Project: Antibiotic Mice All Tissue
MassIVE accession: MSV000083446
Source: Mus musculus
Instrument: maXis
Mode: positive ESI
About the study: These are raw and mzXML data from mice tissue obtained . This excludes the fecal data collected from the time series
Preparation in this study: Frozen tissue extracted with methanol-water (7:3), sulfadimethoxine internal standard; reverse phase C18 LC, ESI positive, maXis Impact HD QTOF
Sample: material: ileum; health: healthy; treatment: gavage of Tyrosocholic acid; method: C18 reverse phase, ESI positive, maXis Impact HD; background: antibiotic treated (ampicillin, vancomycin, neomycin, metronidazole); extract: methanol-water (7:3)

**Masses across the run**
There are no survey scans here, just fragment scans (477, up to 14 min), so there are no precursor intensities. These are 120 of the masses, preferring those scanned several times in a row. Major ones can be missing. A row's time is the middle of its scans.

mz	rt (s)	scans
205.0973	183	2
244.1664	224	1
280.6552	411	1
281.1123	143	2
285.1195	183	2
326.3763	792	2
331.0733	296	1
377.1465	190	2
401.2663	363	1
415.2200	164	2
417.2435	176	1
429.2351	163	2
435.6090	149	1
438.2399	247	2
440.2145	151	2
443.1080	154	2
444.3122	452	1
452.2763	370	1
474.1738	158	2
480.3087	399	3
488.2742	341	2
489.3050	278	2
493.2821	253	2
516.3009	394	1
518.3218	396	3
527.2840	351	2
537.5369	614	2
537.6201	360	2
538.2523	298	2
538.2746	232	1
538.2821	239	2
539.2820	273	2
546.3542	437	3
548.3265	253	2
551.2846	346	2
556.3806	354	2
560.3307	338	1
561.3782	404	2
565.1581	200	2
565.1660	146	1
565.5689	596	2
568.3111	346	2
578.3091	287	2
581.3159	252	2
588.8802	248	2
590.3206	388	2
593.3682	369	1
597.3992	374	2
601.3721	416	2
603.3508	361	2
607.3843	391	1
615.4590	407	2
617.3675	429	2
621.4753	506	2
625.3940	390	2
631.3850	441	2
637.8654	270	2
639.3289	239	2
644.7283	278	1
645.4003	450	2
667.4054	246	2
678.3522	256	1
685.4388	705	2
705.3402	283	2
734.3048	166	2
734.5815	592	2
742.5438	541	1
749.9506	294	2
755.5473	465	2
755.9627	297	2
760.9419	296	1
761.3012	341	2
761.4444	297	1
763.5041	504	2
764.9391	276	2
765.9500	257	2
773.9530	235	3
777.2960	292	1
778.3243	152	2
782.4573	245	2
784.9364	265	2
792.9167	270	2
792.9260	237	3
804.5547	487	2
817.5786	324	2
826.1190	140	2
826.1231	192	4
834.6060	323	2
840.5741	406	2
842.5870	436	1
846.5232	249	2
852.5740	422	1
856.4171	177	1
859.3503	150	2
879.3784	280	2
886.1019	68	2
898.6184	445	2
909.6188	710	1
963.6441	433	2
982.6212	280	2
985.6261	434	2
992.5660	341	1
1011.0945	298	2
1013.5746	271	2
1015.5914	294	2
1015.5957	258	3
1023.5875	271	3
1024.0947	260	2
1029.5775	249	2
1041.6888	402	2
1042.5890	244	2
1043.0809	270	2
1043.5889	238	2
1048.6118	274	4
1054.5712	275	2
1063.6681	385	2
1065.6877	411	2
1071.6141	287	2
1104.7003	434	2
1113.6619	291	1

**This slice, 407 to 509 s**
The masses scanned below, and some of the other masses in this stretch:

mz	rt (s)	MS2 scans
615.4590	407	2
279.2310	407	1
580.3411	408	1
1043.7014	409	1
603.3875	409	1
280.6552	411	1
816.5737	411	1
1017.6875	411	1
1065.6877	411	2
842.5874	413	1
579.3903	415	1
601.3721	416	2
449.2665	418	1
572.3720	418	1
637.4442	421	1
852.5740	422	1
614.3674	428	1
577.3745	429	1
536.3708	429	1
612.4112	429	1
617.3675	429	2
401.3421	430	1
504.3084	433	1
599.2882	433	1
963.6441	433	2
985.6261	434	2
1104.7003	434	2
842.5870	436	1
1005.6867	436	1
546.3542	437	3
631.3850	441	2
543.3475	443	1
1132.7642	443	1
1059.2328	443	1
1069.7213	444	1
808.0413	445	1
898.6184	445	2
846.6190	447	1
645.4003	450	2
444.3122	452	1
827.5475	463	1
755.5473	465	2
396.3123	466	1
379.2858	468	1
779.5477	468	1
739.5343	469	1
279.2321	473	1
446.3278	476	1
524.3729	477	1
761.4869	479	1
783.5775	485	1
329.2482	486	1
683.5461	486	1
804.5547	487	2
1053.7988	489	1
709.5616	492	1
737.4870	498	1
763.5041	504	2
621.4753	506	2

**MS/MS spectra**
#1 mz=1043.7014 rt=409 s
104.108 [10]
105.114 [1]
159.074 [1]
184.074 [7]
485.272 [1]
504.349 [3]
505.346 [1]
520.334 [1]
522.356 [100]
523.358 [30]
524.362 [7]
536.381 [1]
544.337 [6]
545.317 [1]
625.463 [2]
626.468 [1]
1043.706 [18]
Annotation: Ion formula C52H105N2O14P2+; adduct and structure open. Much of the strong signal is not assigned to this ion.

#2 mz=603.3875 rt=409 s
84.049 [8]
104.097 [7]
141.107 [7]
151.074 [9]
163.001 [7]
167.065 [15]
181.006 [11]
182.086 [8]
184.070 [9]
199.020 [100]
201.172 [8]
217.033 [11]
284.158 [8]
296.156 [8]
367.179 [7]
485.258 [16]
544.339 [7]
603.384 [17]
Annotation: Best ion formula, uncertain: C33H56NaO8+. This scan alone may not settle the call. (p = 0.75).
Assigned peaks:
367.179: C19H27O7+
603.384: C33H56NaO8+ (precursor)

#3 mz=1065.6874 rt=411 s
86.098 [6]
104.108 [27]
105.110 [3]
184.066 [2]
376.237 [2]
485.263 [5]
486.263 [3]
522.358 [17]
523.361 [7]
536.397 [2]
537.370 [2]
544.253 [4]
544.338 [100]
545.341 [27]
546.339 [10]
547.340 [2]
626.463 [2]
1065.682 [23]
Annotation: Ion formula C52H104N2NaO14P2+; adduct and structure open. Much of the strong signal is not assigned to this ion.

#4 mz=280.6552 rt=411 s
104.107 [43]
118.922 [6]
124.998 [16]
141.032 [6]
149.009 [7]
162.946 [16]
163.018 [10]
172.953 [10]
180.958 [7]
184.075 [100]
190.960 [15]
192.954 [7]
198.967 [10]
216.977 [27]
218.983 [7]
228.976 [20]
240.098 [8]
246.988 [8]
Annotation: Reads as inorganic or metal-containing ion. This scan alone may not settle the call. (p = 0.73)

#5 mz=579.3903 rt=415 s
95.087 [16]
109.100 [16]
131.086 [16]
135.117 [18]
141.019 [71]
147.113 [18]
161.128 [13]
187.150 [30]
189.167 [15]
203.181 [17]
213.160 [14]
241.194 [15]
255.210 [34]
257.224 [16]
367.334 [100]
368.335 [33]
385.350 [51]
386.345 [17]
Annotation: Ion formula C33H55O8+; adduct and structure open. (p = 0.99). Likely class: Steroids and steroid derivatives.
Assigned peaks:
95.087: C7H11+
109.100: C8H13+
131.086: C10H11+
135.117: C10H15+
141.019: C6H5O4+
187.150: C14H19+
203.181: C15H23+
241.194: C18H25+
255.210: C19H27+
257.224: C19H29+
367.334: C27H43+
385.350: C27H45O+ loss of C6H10O7

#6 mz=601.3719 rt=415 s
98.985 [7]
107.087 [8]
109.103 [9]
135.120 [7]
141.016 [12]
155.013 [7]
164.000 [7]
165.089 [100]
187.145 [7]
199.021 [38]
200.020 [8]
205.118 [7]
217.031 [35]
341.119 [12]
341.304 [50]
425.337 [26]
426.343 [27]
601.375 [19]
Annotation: Best ion formula, uncertain: C35H53O8+. This scan alone may not settle the call. (p = 0.75).
Assigned peaks:
109.103: C8H13+
165.089: C10H13O2+
199.021: C8H7O6+
341.304: C21H41O3+
425.337: C29H45O2+ loss of C6H8O6
601.375: C35H53O8+ (precursor)

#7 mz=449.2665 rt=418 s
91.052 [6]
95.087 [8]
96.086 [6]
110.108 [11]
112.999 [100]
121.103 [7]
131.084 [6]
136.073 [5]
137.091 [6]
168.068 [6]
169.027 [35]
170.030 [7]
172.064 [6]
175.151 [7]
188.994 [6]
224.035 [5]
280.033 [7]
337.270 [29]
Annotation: Tentatively CCCCCC=CCC=CCCCCCCCC(=O)OCC(O)COP(=O)(O)OC or a related isomer (C22H41O7P, [M+H]+). (p = 0.63).
Assigned peaks:
95.087: C7H11+
112.999: CH6O4P+
131.084: C10H11+
188.994: C6H6O5P+
337.270: C21H37O3+ loss of CH5O4P

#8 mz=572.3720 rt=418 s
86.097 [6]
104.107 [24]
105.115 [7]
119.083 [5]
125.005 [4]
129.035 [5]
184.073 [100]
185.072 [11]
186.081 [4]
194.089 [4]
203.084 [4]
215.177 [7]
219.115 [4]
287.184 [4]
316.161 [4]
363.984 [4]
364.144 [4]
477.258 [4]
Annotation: Lipid: LPC 22:4 (C30H54NO7P, [M+H]+).
Assigned peaks:
86.097: C5H12N+
104.107: C5H14NO+
129.035: C9H5O+
184.073: C5H15NO4P+
215.177: C16H23+

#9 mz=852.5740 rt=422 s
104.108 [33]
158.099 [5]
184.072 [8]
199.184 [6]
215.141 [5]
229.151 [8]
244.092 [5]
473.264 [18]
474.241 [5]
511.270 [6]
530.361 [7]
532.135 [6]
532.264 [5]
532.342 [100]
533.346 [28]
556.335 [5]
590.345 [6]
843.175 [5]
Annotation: Best ion formula, uncertain: C47H83NO10P+. (p = 0.57).
Assigned peaks:
104.108: C5H14NO+
184.072: C5H15NO4P+
215.141: C15H19O+
244.092: C7H19NO6P+
473.264: C24H42O7P+
474.241: C19H41NO10P+
511.270: C23H44O10P+
530.361: C28H53NO6P+
532.264: C25H43NO9P+
556.335: C29H51NO7P+
590.345: C29H53NO9P+

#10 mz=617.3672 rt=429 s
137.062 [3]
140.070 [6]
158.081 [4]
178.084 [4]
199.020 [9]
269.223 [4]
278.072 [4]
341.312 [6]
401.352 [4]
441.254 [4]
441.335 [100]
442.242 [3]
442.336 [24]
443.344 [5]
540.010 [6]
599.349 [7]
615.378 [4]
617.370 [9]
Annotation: Best ion formula, uncertain: C33H54NaO9+. This scan alone may not settle the call. (p = 0.78).
Assigned peaks:
441.335: C27H46NaO3+ loss of C6H8O6
599.349: C33H52NaO8+ loss of H2O
617.370: C33H54NaO9+ (precursor)

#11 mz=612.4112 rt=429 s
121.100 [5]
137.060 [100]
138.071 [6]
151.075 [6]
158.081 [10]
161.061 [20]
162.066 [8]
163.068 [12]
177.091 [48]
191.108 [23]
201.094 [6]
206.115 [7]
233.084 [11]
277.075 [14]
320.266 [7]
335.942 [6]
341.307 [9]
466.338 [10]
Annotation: Ion C33H58NO9+, likely [M+NH4]+ of C33H54O9; structure open. This scan alone may not settle the call. (p = 0.87).
Assigned peaks:
121.100: C9H13+
137.060: C8H9O2+
151.075: C9H11O2+
158.081: C7H12NO3+
161.061: C10H9O2+
177.091: C11H13O2+
191.108: C12H15O2+
341.307: C21H41O3+
466.338: C23H48NO8+ loss of C10H10O

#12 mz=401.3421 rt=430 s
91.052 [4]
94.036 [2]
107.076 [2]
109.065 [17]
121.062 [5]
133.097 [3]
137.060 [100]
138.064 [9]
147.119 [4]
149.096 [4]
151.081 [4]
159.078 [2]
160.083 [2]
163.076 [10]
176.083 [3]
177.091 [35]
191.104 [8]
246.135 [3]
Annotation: Best ion formula, uncertain: C27H45O2+. This scan alone may not settle the call. (p = 0.81).
Assigned peaks:
109.065: C7H9O+
137.060: C8H9O2+
149.096: C10H13O+
163.076: C10H11O2+
177.091: C11H13O2+
Ranked candidates for C27H44O2 [M+H]+:
CC(C)=CCCC(C)CCCC(C)CCCC1(C)CCc2cc(O)cc(C)c2O1, p=8%
CC(=CCCC(C)CCCC1(C)CCc2cc(O)cc(C)c2O1)CCCC(C)C, p=3%
not listed, p=89%

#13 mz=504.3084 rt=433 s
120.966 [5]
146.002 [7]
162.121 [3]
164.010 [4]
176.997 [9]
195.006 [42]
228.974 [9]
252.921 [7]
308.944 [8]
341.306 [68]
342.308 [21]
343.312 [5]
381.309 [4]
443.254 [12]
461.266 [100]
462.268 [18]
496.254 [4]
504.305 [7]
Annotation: Tentative: LPE 18:0 (C23H48NO7P, [M+Na]+). The spectrum gives chain length, not branching or attachment site.
Assigned peaks:
146.002: C4H5NO3P+
341.306: C21H41O3+ loss of C2H7NNaO4P
443.254: C21H41NaO6P+ loss of C2H7NO
461.266: C21H43NaO7P+ loss of C2H5N
504.305: C23H48NNaO7P+ (precursor)

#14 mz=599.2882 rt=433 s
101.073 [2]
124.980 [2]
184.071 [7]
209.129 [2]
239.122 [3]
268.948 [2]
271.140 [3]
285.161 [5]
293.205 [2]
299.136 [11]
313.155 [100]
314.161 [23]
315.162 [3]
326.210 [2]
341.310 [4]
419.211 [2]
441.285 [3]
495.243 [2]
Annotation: Ion C34H39N4O6+, likely [M+H]+ of C34H38N4O6; structure open. (p = 0.91). Likely class: Tetrapyrroles and derivatives.
Assigned peaks:
184.071: C7H10N3O3+
Ranked candidates for C34H38N4O6 [M+H]+:
C=CC1=C(C)C(=Cc2[nH]c(Cc3[nH]c(C=C4NC(=O)C(C)=C4C=C)c(C)c3CCC(=O)O)c(CCC(=O)OC)c2C)NC1=O, p=21%
C=CC1=C(C)C(=Cc2[nH]c(Cc3[nH]c(C=C4NC(=O)C(C)=C4C=C)c(C)c3CCC(=O)OC)c(CCC(=O)O)c2C)NC1=O, p=7%
C=CC1=C(C)C(=O)NC1=Cc1[nH]c(Cc2[nH]c(C=C3NC(=O)C(C)=C3C=C)c(C)c2CCC(=O)OC)c(CCC(=O)O)c1C, p=7%
COc1cc(-c2ccc(N(C)CCN(C)c3ccc(-c4cc(OC)c(C(C)=O)c(OC)c4)nc3)cn2)cc(OC)c1C(C)=O, p=6%
C=CC1=C(C)C(=Cc2[nH]c(Cc3[nH]c(C=C4NC(=O)C(C=C)=C4C)c(C)c3CCC(=O)OC)c(CCC(=O)O)c2C)NC1=O, p=4%
not listed, p=55%

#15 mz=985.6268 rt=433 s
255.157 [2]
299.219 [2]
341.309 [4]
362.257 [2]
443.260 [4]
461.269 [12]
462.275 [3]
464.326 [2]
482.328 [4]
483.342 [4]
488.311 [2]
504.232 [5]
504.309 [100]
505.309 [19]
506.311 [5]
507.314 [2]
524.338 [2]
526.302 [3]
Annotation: Comes out with scan 13, and the two masses fit one molecule, C23H48NO7P, as [M+Na]+ there and [2M+Na]+ here. The ion is then C46H96N2NaO14P2+.

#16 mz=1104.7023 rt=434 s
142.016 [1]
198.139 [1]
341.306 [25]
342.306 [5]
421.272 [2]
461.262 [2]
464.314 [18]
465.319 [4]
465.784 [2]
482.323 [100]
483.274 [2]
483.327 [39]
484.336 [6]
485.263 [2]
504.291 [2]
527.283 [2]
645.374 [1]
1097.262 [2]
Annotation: A weak lead: LPC 20:4, C28H50NO7P, [2M+NH4]+. Another ion of the same compound would help confirm this. (p = 0.52)

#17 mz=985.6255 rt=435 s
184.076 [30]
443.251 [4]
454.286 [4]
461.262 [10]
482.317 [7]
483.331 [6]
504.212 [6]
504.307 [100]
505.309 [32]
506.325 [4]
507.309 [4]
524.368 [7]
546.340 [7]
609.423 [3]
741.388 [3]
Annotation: Elutes with scan 13, and together they fit one molecule, C23H48NO7P, as [M+Na]+ there and [2M+Na]+ here. The ion is then C46H96N2NaO14P2+.
Assigned peaks:
184.076: C12H10NO+

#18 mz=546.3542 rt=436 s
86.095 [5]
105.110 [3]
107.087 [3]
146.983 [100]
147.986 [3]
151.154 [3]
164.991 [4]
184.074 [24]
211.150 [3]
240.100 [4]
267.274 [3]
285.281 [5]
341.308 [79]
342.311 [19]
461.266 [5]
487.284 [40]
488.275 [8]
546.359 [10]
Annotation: Probably LPC 18:0, C26H54NO7P, as [M+Na]+. (p = 0.77).
Assigned peaks:
86.095: C5H12N+
285.281: C18H37O2+
461.266: C21H43NaO7P+ loss of C5H11N
487.284: C23H45NaO7P+ loss of C3H9N
488.275: C22H44NNaO7P+ loss of C4H10
546.359: C26H54NNaO7P+ (precursor)

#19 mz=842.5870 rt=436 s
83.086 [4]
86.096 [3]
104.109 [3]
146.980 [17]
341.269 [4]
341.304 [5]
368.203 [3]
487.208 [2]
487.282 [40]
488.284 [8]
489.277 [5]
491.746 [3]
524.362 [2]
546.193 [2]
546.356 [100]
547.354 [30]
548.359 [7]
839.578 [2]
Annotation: Best ion formula, uncertain: C46H85NO10P+. This scan alone may not settle the call. (p = 0.72).
Assigned peaks:
83.086: C6H11+
341.304: C21H41O3+
487.282: C25H44O7P+
489.277: C21H46O10P+
546.356: C28H53NO7P+
547.354: C25H56O10P+

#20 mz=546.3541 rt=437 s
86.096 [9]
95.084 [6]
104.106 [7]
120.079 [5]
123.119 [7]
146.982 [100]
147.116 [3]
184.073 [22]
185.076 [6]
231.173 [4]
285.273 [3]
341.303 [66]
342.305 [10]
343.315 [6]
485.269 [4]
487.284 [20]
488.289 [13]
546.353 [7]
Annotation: Probably LPC 18:0, C26H54NO7P, as [M+Na]+. (p = 0.76).
Assigned peaks:
86.096: C5H12N+
104.106: C5H14NO+
341.303: C21H41O3+
487.284: C23H45NaO7P+ loss of C3H9N
546.353: C26H54NNaO7P+ (precursor)

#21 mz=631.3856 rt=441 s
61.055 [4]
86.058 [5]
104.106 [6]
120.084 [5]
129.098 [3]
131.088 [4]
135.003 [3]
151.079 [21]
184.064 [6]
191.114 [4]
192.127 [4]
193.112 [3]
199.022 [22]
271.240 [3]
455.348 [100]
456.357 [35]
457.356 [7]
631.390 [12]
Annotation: Ion C34H56NaO9+, likely [M+Na]+ of C34H56O9; structure open. (p = 0.82).
Assigned peaks:
455.348: C28H48NaO3+ loss of C6H8O6
457.356: C26H49O6+ loss of C8H7NaO3

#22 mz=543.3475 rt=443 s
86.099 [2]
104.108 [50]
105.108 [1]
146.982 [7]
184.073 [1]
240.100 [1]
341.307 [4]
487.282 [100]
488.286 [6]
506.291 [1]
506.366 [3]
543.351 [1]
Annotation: Neutral losses: C4H8 to 487.282. Small ions: 104.108 C5H14NO+. Commonly read as 104.108 (choline), though other structures fit.

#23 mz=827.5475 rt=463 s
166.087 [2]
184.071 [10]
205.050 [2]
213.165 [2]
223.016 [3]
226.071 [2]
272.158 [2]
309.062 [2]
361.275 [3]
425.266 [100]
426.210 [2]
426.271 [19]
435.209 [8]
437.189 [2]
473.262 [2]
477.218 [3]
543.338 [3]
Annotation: Ion formula C50H76NaO8+; adduct and structure open. (p = 0.92)

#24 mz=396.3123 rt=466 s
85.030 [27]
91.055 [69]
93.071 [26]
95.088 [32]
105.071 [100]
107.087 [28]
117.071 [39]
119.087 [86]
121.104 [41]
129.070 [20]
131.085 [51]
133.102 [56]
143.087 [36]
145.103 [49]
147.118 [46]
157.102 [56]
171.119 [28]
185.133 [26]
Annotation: A weak lead: MG 20:4, C23H38O4, [M+NH4]+. (p = 0.56).
Assigned peaks:
85.030: C4H5O2+
91.055: C7H7+
93.071: C7H9+
105.071: C8H9+
107.087: C8H11+
117.071: C9H9+
119.087: C9H11+
129.070: C10H9+
131.085: C10H11+
133.102: C10H13+
147.118: C11H15+
157.102: C12H13+
171.119: C13H15+
185.133: C14H17+

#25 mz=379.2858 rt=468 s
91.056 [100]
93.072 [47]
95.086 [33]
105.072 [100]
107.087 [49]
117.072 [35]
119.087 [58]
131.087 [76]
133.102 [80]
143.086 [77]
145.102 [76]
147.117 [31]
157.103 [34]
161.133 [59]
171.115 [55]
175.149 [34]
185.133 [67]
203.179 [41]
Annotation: Appears at about the same time as scan 24, and together they fit one molecule, C23H38O4, as [M+NH4]+ there and [M+H]+ here. So this ion is probably C23H39O4+.
Assigned peaks:
91.056: C7H7+
93.072: C7H9+
95.086: C7H11+
107.087: C8H11+
119.087: C9H11+
131.087: C10H11+
133.102: C10H13+
143.086: C11H11+
145.102: C11H13+
147.117: C11H15+
157.103: C12H13+
161.133: C12H17+
171.115: C13H15+
175.149: C13H19+
185.133: C14H17+
203.179: C15H23+ loss of C8H16O4

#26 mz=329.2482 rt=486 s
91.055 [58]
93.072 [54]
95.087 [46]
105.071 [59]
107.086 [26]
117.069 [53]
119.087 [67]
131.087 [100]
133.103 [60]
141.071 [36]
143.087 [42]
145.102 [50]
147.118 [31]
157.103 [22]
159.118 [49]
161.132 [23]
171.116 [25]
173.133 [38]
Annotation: Ion formula C22H33O2+; adduct and structure open. (p = 1.00).
Assigned peaks:
91.055: C7H7+
95.087: C7H11+
105.071: C8H9+
107.086: C8H11+
117.069: C9H9+
119.087: C9H11+
131.087: C10H11+ loss of C12H22O2
141.071: C11H9+ loss of C11H24O2
143.087: C11H11+ loss of C11H22O2
145.102: C11H13+ loss of C11H20O2
147.118: C11H15+ loss of C11H18O2
157.103: C12H13+ loss of C10H20O2
159.118: C12H15+ loss of C10H18O2
161.132: C12H17+ loss of C10H16O2
171.116: C13H15+ loss of C9H18O2
173.133: C13H17+ loss of C9H16O2

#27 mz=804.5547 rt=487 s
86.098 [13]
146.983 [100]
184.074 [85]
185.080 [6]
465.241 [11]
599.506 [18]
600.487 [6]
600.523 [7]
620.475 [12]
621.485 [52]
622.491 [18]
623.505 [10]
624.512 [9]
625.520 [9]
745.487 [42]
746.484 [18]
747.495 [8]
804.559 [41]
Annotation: A weak lead: PC 36:4, C44H80NO8P, [M+Na]+. (p = 0.58).
Assigned peaks:
86.098: C5H12N+
747.495: C41H73NaO8P+ loss of C3H7N
804.559: C44H80NNaO8P+ (precursor)

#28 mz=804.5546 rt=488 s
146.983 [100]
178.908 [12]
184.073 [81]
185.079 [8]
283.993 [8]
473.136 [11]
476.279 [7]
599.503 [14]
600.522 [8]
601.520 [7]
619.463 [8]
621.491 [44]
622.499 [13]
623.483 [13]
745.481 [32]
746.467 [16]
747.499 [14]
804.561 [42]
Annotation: Ion C46H79NO8P+, likely [M+H]+ of C46H78NO8P; structure open. (p = 0.76).
Assigned peaks:
146.983: C4H4O4P+
283.993: C10H7NO7P+
476.279: C23H43NO7P+
599.503: C39H67O4+
601.520: C39H69O4+
745.481: C43H70O8P+ loss of C3H9N
746.467: C42H69NO8P+ loss of C4H10
747.499: C43H72O8P+ loss of C3H7N
804.561: C46H79NO8P+ (precursor)

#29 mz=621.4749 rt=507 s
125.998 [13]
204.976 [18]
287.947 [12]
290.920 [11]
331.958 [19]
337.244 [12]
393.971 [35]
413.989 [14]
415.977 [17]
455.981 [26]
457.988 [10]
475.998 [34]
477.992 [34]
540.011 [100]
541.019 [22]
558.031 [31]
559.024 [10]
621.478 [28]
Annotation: Best ion formula, uncertain: C35H66NaO7+. This scan alone may not settle the call. Much of the strong signal is not assigned to this ion.

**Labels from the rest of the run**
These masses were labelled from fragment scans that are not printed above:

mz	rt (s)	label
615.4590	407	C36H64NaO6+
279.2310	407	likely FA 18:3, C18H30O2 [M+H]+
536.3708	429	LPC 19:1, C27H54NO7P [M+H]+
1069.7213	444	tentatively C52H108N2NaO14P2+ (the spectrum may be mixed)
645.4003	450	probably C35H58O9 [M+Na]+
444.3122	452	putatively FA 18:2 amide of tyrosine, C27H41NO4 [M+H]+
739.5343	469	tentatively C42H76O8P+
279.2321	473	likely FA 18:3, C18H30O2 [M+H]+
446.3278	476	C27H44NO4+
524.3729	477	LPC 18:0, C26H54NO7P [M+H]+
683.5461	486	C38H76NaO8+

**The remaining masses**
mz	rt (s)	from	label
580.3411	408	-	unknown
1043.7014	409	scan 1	probably C52H105N2O14P2+ (the spectrum may be mixed)
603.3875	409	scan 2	tentatively C33H56NaO8+
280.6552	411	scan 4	probably an inorganic or metal-containing ion
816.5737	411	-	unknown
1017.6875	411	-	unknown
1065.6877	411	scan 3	probably C52H104N2NaO14P2+ (the spectrum may be mixed)
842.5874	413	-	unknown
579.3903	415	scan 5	C33H55O8+
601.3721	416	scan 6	tentatively C35H53O8+
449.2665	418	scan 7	tentatively CCCCCC=CCC=CCCCCCCCC(=O)OCC(O)COP(=O)(O)OC or an isomer, C22H41O7P [M+H]+
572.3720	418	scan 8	LPC 22:4, C30H54NO7P [M+H]+
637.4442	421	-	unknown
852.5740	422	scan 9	tentatively C47H83NO10P+
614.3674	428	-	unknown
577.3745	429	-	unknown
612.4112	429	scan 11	probably C33H54O9 [M+NH4]+
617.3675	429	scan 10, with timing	probably [M+Na]+ of the molecule that gives 612.4112 (C33H54O9)
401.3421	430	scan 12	tentatively C27H45O2+
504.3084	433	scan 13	tentatively LPE 18:0 or an isomer, C23H48NO7P [M+Na]+
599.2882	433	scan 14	probably C34H38N4O6 [M+H]+
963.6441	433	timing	probably [2M+H]+ of the molecule that gives 504.3084 (tentatively LPE 18:0 or an isomer)
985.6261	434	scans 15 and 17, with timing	probably [2M+Na]+ of the molecule that gives 504.3084 (tentatively LPE 18:0 or an isomer)
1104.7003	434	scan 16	tentatively LPC 20:4, C28H50NO7P [2M+NH4]+
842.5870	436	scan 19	tentatively C46H85NO10P+
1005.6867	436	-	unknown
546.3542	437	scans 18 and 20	likely LPC 18:0, C26H54NO7P [M+Na]+
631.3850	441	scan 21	probably C34H56O9 [M+Na]+
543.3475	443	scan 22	unknown
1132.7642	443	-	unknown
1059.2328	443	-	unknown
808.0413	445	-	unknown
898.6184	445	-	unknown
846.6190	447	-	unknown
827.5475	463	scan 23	C50H76NaO8+
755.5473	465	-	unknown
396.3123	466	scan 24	tentatively MG 20:4, C23H38O4 [M+NH4]+
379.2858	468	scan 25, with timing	probably [M+H]+ of the molecule that gives 396.3123 (tentatively MG 20:4)
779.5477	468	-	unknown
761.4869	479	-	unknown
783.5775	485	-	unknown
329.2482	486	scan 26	C22H33O2+
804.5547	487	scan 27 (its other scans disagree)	tentatively PC 36:4, C44H80NO8P [M+Na]+
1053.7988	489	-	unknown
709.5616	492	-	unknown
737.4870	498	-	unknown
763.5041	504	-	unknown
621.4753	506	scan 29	tentatively C35H66NaO7+ (the spectrum may be mixed)

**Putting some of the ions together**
- At 429 s, 2 masses probably come from one molecule, C33H54O9: 612.4112 [M+NH4]+ and 617.3675 [M+Na]+.
- At 433 s, 3 masses probably come from one molecule, tentatively LPE 18:0 or an isomer (C23H48NO7P): 504.3084 [M+Na]+, 963.6441 [2M+H]+ and 985.6261 [2M+Na]+.
- At 466 s, 2 masses probably come from one molecule, tentatively MG 20:4 (C23H38O4): 396.3123 [M+NH4]+ and 379.2858 [M+H]+.